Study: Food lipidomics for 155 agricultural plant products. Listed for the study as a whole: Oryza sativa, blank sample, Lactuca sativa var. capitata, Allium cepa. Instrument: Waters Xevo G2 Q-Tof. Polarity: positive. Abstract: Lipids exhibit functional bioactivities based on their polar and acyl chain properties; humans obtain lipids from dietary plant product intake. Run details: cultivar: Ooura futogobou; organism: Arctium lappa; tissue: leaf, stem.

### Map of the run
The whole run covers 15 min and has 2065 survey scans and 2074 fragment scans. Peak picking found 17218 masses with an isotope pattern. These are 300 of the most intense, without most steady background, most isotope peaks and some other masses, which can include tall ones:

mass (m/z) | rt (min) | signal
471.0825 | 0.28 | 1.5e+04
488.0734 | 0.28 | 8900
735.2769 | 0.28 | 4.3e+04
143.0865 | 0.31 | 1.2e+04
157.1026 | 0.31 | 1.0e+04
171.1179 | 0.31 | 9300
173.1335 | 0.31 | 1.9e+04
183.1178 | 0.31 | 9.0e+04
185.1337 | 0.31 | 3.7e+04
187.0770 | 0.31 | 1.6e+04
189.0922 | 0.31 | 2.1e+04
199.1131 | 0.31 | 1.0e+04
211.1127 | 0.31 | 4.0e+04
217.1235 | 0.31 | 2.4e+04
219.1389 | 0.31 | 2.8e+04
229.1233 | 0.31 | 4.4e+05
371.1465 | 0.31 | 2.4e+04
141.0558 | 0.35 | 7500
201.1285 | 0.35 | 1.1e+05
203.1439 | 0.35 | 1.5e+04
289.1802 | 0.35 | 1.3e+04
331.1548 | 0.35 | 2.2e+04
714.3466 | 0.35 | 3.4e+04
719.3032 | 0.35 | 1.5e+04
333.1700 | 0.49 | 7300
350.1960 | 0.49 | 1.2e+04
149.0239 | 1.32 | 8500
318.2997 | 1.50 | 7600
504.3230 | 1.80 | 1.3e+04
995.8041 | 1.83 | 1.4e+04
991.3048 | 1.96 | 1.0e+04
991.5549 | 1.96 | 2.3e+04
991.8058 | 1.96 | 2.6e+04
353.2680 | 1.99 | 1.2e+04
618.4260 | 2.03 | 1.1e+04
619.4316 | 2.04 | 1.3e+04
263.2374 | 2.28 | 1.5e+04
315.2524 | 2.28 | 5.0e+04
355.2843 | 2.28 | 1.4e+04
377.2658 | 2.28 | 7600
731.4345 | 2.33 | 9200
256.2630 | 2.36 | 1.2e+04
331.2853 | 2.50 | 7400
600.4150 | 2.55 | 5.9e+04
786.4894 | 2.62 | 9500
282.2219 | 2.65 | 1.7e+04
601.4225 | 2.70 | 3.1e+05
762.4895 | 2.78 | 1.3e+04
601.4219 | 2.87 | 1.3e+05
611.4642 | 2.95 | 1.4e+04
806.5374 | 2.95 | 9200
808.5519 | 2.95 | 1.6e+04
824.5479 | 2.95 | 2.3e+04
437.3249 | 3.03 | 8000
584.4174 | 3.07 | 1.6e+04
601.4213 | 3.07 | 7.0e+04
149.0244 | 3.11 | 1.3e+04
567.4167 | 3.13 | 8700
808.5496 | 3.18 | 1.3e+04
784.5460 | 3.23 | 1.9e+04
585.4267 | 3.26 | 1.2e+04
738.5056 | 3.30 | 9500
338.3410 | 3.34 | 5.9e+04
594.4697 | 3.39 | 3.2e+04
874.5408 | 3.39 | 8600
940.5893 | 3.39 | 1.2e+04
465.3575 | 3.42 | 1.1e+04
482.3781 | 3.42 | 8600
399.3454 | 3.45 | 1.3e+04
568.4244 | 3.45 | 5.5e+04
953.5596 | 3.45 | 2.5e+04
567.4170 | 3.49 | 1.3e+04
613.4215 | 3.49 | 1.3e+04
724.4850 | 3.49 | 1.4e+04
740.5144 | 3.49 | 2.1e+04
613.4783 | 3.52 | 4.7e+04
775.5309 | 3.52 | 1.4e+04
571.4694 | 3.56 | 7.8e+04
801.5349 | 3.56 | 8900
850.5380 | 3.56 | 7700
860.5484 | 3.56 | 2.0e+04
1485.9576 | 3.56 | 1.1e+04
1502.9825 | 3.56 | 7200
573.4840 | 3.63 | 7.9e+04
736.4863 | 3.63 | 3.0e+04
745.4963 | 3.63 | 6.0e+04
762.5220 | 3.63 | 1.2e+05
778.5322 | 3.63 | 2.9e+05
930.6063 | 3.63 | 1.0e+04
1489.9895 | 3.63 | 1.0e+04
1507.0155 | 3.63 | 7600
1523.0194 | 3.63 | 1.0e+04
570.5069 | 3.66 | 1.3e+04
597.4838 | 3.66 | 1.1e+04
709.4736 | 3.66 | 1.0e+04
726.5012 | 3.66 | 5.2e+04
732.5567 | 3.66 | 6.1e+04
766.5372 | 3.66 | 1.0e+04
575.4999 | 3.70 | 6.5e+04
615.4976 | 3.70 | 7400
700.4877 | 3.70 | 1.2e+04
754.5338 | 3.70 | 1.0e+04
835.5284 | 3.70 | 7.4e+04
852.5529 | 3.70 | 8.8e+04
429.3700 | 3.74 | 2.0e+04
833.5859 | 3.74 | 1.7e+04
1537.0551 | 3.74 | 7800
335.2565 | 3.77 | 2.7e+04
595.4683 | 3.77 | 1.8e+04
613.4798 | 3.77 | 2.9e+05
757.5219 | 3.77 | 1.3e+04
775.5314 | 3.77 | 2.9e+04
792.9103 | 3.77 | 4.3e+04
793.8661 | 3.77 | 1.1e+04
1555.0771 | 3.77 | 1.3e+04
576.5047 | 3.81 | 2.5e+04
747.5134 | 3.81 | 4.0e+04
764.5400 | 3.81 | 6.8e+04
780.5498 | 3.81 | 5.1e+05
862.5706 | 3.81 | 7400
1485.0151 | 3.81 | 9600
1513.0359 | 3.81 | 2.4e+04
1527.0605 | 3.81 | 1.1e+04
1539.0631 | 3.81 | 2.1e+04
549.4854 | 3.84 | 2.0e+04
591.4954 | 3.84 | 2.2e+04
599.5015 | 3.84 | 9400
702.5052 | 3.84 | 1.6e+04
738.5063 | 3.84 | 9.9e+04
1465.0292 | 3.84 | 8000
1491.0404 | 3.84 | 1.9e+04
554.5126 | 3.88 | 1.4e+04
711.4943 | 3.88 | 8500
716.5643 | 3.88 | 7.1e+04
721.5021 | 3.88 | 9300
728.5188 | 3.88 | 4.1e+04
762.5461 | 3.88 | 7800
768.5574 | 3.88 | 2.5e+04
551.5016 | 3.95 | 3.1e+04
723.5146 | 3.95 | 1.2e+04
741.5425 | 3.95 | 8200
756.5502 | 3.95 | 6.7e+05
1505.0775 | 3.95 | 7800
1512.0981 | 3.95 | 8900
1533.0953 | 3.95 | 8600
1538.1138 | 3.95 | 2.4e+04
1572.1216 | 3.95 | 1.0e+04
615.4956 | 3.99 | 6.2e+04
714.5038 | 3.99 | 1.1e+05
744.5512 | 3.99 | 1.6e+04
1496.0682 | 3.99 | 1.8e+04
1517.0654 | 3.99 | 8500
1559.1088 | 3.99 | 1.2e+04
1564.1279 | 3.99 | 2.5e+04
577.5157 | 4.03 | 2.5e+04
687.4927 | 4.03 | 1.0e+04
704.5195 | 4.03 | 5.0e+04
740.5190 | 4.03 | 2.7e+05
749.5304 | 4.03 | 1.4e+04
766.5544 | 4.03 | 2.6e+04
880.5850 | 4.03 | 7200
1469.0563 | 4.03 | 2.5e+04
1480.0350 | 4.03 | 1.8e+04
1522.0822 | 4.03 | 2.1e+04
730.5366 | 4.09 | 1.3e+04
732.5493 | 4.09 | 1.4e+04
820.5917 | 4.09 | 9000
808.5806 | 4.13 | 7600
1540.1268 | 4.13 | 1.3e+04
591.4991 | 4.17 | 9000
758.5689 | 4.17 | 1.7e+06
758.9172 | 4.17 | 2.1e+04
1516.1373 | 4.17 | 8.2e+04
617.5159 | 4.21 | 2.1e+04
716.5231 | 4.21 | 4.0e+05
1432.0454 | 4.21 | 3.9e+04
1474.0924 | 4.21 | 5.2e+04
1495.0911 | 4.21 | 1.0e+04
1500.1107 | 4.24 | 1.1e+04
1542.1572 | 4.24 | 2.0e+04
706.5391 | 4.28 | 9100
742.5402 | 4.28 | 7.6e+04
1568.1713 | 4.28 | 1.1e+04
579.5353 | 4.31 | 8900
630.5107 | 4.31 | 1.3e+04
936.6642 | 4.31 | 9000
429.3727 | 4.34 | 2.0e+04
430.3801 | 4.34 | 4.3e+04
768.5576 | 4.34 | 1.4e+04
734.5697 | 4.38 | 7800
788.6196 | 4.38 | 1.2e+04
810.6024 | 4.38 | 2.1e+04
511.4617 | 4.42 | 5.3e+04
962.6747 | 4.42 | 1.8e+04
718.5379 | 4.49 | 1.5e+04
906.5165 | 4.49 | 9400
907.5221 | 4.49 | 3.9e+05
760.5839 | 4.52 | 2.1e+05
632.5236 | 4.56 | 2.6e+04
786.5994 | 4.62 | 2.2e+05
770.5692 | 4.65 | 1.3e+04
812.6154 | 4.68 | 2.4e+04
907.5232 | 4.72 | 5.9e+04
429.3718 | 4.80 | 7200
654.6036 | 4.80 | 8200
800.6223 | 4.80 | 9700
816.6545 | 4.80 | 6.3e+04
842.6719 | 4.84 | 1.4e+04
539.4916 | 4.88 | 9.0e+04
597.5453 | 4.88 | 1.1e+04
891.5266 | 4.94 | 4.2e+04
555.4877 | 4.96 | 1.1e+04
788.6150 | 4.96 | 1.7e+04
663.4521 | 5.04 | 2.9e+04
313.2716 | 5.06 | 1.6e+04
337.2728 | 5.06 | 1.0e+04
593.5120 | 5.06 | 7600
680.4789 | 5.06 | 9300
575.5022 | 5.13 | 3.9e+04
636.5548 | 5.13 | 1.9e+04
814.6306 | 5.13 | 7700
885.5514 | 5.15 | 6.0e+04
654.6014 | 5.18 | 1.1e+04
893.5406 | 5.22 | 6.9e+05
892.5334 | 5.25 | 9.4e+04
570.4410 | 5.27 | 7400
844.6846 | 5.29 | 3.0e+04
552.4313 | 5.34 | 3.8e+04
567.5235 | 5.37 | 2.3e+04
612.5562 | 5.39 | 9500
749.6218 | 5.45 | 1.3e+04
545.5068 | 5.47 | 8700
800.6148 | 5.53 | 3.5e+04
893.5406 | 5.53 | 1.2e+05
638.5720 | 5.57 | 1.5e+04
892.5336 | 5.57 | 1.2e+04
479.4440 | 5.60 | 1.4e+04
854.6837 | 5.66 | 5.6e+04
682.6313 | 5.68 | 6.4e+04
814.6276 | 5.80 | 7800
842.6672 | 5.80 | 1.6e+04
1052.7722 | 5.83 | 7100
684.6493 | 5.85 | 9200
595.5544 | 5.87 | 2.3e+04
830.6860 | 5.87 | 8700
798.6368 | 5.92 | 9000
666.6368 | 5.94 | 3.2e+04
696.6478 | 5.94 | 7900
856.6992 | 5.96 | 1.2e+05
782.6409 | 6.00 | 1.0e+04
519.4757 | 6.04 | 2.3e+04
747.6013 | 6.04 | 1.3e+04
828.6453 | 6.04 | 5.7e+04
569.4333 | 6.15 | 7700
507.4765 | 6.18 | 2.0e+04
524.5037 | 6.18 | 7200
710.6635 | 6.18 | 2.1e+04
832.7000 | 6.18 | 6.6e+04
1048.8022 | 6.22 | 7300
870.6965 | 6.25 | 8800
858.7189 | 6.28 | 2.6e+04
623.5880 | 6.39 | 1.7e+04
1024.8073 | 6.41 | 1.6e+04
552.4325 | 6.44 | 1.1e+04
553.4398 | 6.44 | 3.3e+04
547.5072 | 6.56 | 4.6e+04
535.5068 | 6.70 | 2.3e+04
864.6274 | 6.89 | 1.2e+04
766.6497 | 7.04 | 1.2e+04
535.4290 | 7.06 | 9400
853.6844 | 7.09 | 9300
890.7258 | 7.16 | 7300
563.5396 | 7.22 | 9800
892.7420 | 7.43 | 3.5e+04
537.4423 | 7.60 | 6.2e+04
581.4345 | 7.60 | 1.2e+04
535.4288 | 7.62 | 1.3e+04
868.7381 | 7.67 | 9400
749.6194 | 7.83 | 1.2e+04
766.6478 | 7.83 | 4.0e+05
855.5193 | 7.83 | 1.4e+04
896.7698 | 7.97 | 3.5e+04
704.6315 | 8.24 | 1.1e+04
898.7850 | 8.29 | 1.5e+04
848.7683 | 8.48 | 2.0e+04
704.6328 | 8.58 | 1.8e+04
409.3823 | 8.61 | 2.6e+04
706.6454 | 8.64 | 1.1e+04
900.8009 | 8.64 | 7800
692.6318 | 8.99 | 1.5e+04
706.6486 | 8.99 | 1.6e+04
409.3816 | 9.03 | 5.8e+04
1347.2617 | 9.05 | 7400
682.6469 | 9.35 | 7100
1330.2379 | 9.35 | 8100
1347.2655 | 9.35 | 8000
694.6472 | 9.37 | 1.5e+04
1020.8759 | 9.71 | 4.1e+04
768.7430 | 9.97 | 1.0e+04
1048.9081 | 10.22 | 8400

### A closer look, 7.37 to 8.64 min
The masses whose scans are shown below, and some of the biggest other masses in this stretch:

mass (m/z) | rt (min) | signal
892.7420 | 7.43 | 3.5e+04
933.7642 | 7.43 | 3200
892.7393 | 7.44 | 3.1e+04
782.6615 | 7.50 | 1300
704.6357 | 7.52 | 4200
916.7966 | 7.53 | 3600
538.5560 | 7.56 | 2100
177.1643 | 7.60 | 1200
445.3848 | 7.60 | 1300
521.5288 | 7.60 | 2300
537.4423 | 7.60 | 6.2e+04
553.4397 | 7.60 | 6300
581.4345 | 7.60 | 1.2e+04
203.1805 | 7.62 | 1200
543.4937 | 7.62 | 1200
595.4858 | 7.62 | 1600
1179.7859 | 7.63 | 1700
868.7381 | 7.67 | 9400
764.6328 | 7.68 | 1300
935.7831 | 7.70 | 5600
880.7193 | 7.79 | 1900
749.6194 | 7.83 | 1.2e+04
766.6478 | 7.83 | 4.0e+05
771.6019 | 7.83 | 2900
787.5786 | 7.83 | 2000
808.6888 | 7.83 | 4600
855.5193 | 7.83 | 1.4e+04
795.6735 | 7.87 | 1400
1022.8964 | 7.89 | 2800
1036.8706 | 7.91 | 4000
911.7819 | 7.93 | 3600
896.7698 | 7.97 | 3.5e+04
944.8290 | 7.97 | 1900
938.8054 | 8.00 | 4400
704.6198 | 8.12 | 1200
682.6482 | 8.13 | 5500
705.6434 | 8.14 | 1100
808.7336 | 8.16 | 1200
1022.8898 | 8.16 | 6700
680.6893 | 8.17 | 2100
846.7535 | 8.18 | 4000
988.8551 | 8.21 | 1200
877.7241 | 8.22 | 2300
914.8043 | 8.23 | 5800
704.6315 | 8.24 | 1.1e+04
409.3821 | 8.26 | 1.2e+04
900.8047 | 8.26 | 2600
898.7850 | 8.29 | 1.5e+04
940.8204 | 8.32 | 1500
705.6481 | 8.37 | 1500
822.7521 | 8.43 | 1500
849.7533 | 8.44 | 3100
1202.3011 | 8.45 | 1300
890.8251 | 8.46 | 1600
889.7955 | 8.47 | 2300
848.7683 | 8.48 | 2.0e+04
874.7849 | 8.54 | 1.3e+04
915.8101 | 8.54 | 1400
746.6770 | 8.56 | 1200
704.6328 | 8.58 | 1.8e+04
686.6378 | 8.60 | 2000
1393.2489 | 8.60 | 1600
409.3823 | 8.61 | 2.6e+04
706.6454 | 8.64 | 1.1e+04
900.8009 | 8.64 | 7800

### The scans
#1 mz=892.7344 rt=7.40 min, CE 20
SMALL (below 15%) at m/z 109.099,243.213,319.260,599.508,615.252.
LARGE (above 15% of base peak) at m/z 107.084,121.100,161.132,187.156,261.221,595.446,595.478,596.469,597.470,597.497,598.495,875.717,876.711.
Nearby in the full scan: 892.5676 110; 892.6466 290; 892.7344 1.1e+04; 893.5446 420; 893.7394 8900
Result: The ion is C57H98NO6+. (p = 0.95).
Fragment ions:
m/z 161.132 C12H17+
m/z 261.221 C18H29O+
m/z 595.478 C35H65NO6+•
m/z 596.469 C38H62NO4+
m/z 598.495 C39H66O4+•
m/z 875.717 C57H95O6+
m/z 876.711 C56H94NO6+

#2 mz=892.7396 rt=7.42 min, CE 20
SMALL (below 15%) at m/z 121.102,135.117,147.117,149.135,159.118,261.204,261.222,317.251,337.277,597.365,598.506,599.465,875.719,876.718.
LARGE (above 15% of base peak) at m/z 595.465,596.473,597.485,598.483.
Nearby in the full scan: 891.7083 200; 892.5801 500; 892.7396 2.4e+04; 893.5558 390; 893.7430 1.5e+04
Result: The ion is C57H98NO6+. (p = 0.99).
Fragment ions:
m/z 121.102 C9H13+
m/z 135.117 C10H15+
m/z 147.117 C11H15+
m/z 159.118 C12H15+
m/z 261.222 C18H29O+
m/z 597.485 C39H65O4+
m/z 598.483 C38H64NO4+
m/z 598.506 C35H68NO6+
m/z 599.465 C38H63O5+

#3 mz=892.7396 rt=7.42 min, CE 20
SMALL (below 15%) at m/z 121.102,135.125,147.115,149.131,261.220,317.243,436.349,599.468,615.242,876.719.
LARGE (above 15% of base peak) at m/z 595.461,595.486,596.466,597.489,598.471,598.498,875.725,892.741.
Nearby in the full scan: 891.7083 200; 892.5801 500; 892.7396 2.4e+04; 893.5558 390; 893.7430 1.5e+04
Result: The ion is C57H98NO6+. (p = 0.99).
Fragment ions:
m/z 121.102 C9H13+
m/z 261.220 C18H29O+
m/z 595.461 C38H61NO4+•
m/z 596.466 C38H62NO4+
m/z 597.489 C39H65O4+
m/z 598.498 C39H66O4+•
m/z 892.741 C57H98NO6+ (precursor)

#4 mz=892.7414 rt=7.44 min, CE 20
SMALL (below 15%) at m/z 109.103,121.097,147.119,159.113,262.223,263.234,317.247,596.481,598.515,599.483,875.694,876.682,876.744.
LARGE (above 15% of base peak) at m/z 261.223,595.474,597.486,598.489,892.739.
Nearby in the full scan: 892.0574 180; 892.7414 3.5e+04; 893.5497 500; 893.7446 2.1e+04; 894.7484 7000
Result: Lipid: TG 54:8 (C57H94O6, [M+NH4]+). Only the total of carbons and double bonds is known.
Fragment ions:
m/z 261.223 C18H29O+
m/z 317.247 C21H33O2+
m/z 595.474 C39H63O4+
m/z 596.481 C39H64O4+•
m/z 597.486 C39H65O4+
m/z 892.739 C57H98NO6+ (precursor)

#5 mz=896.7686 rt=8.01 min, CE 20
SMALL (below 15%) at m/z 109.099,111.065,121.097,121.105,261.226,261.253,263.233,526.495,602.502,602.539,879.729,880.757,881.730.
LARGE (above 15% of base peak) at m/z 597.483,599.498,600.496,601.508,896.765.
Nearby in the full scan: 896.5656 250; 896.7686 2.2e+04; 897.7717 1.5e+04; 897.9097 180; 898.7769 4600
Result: The ion is C57H102NO6+. This scan alone may not settle the call.

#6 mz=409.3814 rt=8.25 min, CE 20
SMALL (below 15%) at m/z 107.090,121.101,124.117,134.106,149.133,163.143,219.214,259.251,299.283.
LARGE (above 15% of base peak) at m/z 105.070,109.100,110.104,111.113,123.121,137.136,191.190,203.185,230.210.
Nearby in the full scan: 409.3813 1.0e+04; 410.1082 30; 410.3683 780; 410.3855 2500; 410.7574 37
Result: Tentative composition C30H49+. May be an in-source fragment. Much of the strong signal is not assigned to this ion.

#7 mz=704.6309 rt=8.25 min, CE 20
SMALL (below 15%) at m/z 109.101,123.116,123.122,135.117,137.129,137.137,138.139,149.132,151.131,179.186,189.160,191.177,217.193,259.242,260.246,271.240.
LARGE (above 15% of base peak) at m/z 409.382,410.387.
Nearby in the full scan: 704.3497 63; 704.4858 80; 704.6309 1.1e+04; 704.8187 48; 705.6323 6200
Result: Likely formula C48H78O2 ([M+NH4]+, ion C48H82NO2+). (p = 0.83).
Fragment ions:
m/z 109.101 C8H13+
m/z 123.116 C9H15+
m/z 135.117 C10H15+
m/z 259.242 C19H31+
m/z 409.382 C30H49+
Chance of each structure for C48H78O2 [M+NH4]+:
C=C(CCC(C)C1CCC2(C)C3CCC4C(C)C(OC(=O)CCCCCCCC=CCC=CCC=CCC)CCC45CC35CCC12C)C(C)C: 14%
CCC=CCC=CCC=CCCCCCCCC(=O)OC1CCC2(C)C(CCC3(C)C2CC=C2C4CC(C)(C)CCC4(C)CCC23C)C1(C)C: 6%
C=C(C)C(C)CCC(C)C1CCC2(C)C3CCC4C(C)C(OC(=O)CCCCCCCC=CCC=CCC=CCC)CCC45CC35CCC12C: 4%
not listed: 76%

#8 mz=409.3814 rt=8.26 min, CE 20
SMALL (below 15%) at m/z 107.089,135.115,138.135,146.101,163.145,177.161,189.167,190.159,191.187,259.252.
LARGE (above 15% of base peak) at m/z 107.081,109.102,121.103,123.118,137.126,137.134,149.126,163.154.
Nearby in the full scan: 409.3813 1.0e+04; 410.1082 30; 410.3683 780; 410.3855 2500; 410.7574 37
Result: The ion is C30H49+. May be an in-source fragment. Much of the strong signal is not assigned to this ion.

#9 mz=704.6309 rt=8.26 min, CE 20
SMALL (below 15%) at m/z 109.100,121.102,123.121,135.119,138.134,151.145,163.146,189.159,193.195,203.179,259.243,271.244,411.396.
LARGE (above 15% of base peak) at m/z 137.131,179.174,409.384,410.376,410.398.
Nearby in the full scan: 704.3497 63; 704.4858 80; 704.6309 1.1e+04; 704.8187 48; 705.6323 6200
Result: Likely formula C48H78O2 ([M+NH4]+, ion C48H82NO2+). (p = 0.84). Class: Steroids and steroid derivatives.
Fragment ions:
m/z 121.102 C9H13+
m/z 193.195 C14H25+
m/z 203.179 C15H23+
m/z 259.243 C19H31+
m/z 271.244 C20H31+
m/z 409.384 C30H49+
m/z 410.376 C29H48N+
m/z 410.398 C26H52NO2+
m/z 411.396 C30H51+
Chance of each structure for C48H78O2 [M+NH4]+:
CCCCCC=CCC=CCC=CCCCCCCC(=O)OC1CCC2(C)C(=CCC3C2CCC2(C)C(C(C)C=CC(C)C(C)C)CCC32)C1: 38%
C=C(CCC(C)C1CCC2(C)C3CCC4C(C)C(OC(=O)CCCCCCCC=CCC=CCC=CCC)CCC45CC35CCC12C)C(C)C: 4%
not listed: 58%

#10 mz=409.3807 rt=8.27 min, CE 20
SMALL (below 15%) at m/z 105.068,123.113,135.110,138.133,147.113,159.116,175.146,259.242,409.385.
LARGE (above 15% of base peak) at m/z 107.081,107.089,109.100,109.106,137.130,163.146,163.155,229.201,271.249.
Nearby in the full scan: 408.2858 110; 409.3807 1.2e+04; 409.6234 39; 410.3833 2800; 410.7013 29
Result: Tentative composition C30H49+. May be an in-source fragment. Much of the strong signal is not assigned to this ion.

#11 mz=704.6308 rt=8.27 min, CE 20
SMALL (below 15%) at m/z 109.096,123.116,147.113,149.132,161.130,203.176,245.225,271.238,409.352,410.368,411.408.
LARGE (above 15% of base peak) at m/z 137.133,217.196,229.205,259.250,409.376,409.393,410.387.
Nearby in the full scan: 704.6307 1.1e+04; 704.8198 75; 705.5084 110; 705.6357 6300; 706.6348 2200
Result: The ion is C48H82NO2+.

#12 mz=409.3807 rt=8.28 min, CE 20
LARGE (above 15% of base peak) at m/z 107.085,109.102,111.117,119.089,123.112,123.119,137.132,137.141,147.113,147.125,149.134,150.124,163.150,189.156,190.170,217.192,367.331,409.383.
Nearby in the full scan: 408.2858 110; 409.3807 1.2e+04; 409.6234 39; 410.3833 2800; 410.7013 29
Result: Tentative composition C30H49+. May be an in-source fragment. Much of the strong signal is not assigned to this ion.

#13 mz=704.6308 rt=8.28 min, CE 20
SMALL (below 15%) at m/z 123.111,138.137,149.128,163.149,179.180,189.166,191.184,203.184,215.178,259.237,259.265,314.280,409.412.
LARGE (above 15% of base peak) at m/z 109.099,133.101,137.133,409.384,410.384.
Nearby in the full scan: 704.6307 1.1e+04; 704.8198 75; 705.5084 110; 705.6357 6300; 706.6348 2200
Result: [M+NH4]+ of C48H78O2; a weak lead is CCC=CCC=CCC=CCC=CCCCCCC(=O)OC1CCC2(C)C(=CCC3C2CCC2(C)C(C(C)CCC(CC)C(C)C)CCC32)C1 or something close to it. (p = 0.51). Class: Steroids and steroid derivatives.
Fragment ions:
m/z 133.101 C10H13+
m/z 137.133 C10H17+
m/z 179.180 C13H23+
m/z 215.178 C16H23+
m/z 259.265 C16H35O2+
m/z 409.384 C30H49+
Chance of each structure for C48H78O2 [M+NH4]+:
CCC=CCC=CCC=CCC=CCCCCCC(=O)OC1CCC2(C)C(=CCC3C2CCC2(C)C(C(C)CCC(CC)C(C)C)CCC32)C1: 39%
not listed: 61%

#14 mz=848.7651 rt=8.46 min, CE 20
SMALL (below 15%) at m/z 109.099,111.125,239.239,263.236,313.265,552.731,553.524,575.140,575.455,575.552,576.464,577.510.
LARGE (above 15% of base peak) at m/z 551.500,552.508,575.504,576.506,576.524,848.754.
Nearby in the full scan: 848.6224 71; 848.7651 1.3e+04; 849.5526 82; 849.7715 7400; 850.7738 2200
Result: The ion is C53H102NO6+. (p = 0.96). Class: Glycerolipids. This scan alone may not settle the call.
Fragment ions:
m/z 263.236 C18H31O+
m/z 551.500 C35H67O4+
m/z 575.504 C37H67O4+
m/z 576.524 C33H70NO6+

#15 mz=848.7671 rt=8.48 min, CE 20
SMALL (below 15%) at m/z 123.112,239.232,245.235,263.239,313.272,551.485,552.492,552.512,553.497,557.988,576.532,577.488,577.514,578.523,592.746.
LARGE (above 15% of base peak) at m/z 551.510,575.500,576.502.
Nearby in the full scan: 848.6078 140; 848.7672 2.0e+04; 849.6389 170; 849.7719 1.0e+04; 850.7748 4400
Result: The ion is C53H102NO6+. (p = 0.97). Class: Glycerolipids. This scan alone may not settle the call.
Fragment ions:
m/z 263.239 C18H31O+
m/z 575.500 C37H67O4+
m/z 576.532 C37H70NO3+

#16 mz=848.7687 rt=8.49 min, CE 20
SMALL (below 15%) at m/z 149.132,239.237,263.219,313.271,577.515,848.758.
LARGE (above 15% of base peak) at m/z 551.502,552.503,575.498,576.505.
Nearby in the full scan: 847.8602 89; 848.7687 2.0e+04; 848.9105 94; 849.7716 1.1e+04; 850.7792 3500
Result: The ion is C53H102NO6+. This scan alone may not settle the call. Much of the strong signal is not assigned to this ion.

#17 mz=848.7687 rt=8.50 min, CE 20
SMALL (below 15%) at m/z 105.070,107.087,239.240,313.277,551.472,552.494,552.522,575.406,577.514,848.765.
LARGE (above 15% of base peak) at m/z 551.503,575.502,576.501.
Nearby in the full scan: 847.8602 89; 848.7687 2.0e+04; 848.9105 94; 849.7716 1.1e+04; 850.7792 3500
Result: The ion is C53H102NO6+. (p = 0.99).
Fragment ions:
m/z 551.503 C35H67O4+
m/z 575.502 C37H67O4+
m/z 576.501 C36H66NO4+
m/z 848.765 C53H102NO6+ (precursor)

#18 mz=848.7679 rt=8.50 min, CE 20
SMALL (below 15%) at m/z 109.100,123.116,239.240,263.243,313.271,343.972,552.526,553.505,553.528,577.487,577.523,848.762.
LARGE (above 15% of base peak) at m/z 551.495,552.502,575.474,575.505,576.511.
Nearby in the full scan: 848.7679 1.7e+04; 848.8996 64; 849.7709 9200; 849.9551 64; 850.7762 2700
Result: The ion is C53H102NO6+. (p = 0.99).
Fragment ions:
m/z 552.502 C34H66NO4+
m/z 575.505 C37H67O4+
m/z 576.511 C37H68O4+•
m/z 577.523 C37H69O4+
m/z 848.762 C53H102NO6+ (precursor)

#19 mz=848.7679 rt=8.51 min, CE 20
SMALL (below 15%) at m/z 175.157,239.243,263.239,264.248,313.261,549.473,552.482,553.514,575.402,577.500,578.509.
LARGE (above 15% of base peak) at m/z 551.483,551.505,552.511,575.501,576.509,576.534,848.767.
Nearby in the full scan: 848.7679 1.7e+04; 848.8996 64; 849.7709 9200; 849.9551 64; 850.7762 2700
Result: Level 3: TG 50:2 | C53H98O6 | [M+NH4]+.
Fragment ions:
m/z 551.505 C35H67O4+
m/z 575.501 C37H67O4+
m/z 576.509 C37H68O4+•
m/z 576.534 C37H70NO3+
m/z 848.767 C53H102NO6+ (precursor)

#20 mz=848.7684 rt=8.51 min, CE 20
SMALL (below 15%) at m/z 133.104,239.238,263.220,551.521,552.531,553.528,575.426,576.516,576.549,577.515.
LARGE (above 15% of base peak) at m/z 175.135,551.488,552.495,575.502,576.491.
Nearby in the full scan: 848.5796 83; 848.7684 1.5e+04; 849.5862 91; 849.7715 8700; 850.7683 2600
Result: The ion is C53H102NO6+. This scan alone may not settle the call. (p = 0.96).
Fragment ions:
m/z 175.135 C12H17N+•
m/z 552.495 C34H66NO4+
m/z 575.502 C37H67O4+
m/z 576.516 C33H70NO6+

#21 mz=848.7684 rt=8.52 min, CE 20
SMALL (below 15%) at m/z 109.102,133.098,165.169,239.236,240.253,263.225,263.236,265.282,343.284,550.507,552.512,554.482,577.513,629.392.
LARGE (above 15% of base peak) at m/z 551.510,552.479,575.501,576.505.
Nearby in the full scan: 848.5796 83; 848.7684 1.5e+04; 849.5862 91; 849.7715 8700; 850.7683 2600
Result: The ion is C53H102NO6+. This scan alone may not settle the call.

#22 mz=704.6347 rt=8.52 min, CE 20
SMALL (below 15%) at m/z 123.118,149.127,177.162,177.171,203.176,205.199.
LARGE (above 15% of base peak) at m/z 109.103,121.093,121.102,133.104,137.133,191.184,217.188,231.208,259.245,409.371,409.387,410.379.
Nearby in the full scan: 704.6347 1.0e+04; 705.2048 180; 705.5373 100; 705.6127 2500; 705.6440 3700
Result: The ion is C48H82NO2+. This scan alone may not settle the call. Much of the strong signal is not assigned to this ion.

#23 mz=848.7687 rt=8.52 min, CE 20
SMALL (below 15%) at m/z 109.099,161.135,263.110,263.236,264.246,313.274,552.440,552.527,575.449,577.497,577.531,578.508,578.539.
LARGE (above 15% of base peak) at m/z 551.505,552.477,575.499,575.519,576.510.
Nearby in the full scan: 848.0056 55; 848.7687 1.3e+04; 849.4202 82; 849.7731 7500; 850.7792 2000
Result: Lipid: TG 50:2 (C53H98O6, [M+NH4]+).
Fragment ions:
m/z 313.274 C19H37O3+
m/z 551.505 C35H67O4+
m/z 575.499 C37H67O4+
m/z 576.510 C37H68O4+•

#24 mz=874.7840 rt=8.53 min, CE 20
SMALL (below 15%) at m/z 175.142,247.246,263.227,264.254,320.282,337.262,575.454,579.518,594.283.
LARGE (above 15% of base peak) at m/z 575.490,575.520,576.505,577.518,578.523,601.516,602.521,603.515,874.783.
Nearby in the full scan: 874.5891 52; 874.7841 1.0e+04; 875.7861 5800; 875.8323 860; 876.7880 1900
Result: The ion is C55H104NO6+. This scan alone may not settle the call. (p = 0.96).
Fragment ions:
m/z 320.282 C17H38NO4+
m/z 575.490 C36H65NO4+•
m/z 577.518 C37H69O4+
m/z 601.516 C39H69O4+
m/z 874.783 C55H104NO6+ (precursor)

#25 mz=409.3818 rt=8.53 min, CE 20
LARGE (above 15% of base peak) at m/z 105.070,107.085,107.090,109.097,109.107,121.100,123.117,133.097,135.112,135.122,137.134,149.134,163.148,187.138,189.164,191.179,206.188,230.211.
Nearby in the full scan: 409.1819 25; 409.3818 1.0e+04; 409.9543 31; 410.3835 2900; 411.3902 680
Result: Tentative composition C30H49+. Much of the strong signal is not assigned to this ion.

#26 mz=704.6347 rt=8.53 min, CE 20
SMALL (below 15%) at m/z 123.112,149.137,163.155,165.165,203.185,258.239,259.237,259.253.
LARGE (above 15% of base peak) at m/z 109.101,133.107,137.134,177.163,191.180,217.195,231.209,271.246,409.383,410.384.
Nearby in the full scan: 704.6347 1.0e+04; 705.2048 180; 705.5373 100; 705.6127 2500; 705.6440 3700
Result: Likely formula C48H78O2 ([M+NH4]+, ion C48H82NO2+). This scan alone may not settle the call. (p = 0.74).
Fragment ions:
m/z 109.101 C8H13+
m/z 165.165 C12H21+
m/z 177.163 C13H21+
m/z 191.180 C14H23+
m/z 217.195 C16H25+
m/z 409.383 C30H49+

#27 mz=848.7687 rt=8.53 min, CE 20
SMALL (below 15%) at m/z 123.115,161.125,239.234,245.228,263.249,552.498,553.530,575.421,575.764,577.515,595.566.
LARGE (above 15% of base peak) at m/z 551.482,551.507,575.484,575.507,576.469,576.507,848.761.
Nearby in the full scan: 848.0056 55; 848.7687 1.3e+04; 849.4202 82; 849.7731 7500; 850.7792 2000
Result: Lipid: TG 50:2 (C53H98O6, [M+NH4]+).
Fragment ions:
m/z 245.228 C18H29+
m/z 551.507 C35H67O4+
m/z 552.498 C34H66NO4+
m/z 575.507 C37H67O4+
m/z 848.761 C53H102NO6+ (precursor)

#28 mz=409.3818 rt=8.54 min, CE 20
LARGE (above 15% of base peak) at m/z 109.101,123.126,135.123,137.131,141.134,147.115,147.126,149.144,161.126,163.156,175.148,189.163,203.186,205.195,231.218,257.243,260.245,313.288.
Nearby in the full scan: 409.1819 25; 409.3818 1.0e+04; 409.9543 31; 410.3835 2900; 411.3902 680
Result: Elutes with scan 26, which has this ion among its fragments, so it may be a piece formed before the scan. From this scan alone: Tentative composition C30H49+. Much of the strong signal is not assigned to this ion.

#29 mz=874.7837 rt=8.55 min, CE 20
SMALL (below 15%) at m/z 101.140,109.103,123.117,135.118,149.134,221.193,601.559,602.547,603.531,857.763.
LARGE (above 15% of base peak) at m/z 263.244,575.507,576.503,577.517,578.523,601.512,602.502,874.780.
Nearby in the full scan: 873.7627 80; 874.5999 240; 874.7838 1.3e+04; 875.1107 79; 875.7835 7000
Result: triacylglycerol; TG 52:3; C55H100O6; [M+NH4]+.
Fragment ions:
m/z 123.117 C9H15+
m/z 135.118 C10H15+
m/z 575.507 C37H67O4+
m/z 577.517 C37H69O4+
m/z 601.559 C40H73O3+
m/z 603.531 C39H71O4+
m/z 857.763 C55H101O6+
m/z 874.780 C55H104NO6+ (precursor)

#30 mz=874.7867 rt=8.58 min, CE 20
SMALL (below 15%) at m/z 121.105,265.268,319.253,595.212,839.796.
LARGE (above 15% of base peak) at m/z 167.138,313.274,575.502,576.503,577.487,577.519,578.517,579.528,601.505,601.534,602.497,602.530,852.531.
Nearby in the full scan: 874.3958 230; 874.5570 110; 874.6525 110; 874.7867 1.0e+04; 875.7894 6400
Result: The ion is C55H104NO6+. (p = 0.94).
Fragment ions:
m/z 313.274 C19H37O3+
m/z 575.502 C37H67O4+
m/z 576.503 C36H66NO4+
m/z 577.519 C37H69O4+
m/z 578.517 C36H68NO4+
m/z 601.505 C38H67NO4+•
m/z 602.530 C39H70O4+•

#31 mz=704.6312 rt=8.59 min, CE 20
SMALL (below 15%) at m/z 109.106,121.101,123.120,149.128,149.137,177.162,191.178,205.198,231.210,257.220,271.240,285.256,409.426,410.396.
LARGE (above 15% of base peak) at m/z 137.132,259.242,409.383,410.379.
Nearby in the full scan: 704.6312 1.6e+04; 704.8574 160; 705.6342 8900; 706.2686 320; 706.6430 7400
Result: The ion is C48H82NO2+. (p = 0.93).
Fragment ions:
m/z 121.101 C9H13+
m/z 137.132 C10H17+
m/z 231.210 C17H27+
m/z 259.242 C19H31+
m/z 285.256 C21H33+
m/z 409.383 C30H49+
m/z 410.379 C29H48N+

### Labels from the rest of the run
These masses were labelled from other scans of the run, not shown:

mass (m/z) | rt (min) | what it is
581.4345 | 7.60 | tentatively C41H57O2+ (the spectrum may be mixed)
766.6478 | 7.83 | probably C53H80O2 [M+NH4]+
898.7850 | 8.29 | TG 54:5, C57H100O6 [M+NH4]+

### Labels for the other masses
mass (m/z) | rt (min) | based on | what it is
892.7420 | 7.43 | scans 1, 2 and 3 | C57H98NO6+
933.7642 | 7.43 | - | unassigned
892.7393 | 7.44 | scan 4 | TG 54:8, C57H94O6 [M+NH4]+
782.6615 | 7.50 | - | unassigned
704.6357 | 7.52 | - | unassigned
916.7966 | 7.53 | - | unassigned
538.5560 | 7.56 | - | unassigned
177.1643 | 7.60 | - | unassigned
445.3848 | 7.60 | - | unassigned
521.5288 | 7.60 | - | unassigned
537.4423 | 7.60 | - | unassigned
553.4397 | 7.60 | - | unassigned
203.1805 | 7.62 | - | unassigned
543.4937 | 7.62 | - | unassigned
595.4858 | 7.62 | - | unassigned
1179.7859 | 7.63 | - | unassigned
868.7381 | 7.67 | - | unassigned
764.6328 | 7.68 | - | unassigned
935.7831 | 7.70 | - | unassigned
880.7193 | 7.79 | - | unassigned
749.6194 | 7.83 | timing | probably [M+H]+ of the molecule that gives 766.6478 (C53H80O2)
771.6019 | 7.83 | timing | probably [M+Na]+ of the molecule that gives 766.6478 (C53H80O2)
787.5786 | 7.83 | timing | probably [M+K]+ of the molecule that gives 766.6478 (C53H80O2)
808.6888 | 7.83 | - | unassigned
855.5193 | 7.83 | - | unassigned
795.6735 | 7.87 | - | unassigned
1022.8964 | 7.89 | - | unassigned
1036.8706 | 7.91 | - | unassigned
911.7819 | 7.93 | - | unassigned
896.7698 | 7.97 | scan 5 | probably C57H102NO6+
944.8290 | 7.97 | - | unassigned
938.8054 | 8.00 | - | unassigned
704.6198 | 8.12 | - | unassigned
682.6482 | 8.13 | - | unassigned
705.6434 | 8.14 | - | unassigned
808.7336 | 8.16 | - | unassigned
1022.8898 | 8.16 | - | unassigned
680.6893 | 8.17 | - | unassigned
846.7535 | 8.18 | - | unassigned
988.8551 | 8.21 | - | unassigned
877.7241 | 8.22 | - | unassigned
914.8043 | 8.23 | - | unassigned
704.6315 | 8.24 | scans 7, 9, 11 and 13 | tentatively CCC=CCC=CCC=CCC=CCCCCCC(=O)OC1CCC2(C)C(=CCC3C2CCC2(C)C(C(C)CCC(CC)C(C)C)CCC32)C1 or an isomer, C48H78O2 [M+NH4]+
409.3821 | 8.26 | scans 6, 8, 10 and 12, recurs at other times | tentatively C30H49+ (the spectrum may be mixed) (perhaps background, or a peak's tail)
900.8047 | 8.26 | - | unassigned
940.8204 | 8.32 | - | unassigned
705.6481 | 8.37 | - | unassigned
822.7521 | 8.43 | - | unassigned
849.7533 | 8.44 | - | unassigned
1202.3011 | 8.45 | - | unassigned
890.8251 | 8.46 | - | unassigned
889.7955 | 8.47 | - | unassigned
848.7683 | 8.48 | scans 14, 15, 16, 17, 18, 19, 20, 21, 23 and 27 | TG 50:2, C53H98O6 [M+NH4]+
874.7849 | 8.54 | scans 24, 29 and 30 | TG 52:3, C55H100O6 [M+NH4]+
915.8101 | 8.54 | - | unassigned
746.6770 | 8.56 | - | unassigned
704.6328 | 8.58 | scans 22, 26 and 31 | probably C48H78O2 [M+NH4]+
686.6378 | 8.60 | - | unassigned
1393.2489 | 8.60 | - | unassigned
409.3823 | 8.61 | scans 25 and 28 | tentatively C30H49+ (the spectrum may be mixed)
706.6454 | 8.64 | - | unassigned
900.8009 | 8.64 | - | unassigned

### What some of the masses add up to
- At 7.83 min, 4 masses probably come from one molecule, C53H80O2: 766.6478 [M+NH4]+, 749.6194 [M+H]+, 771.6019 [M+Na]+ and 787.5786 [M+K]+.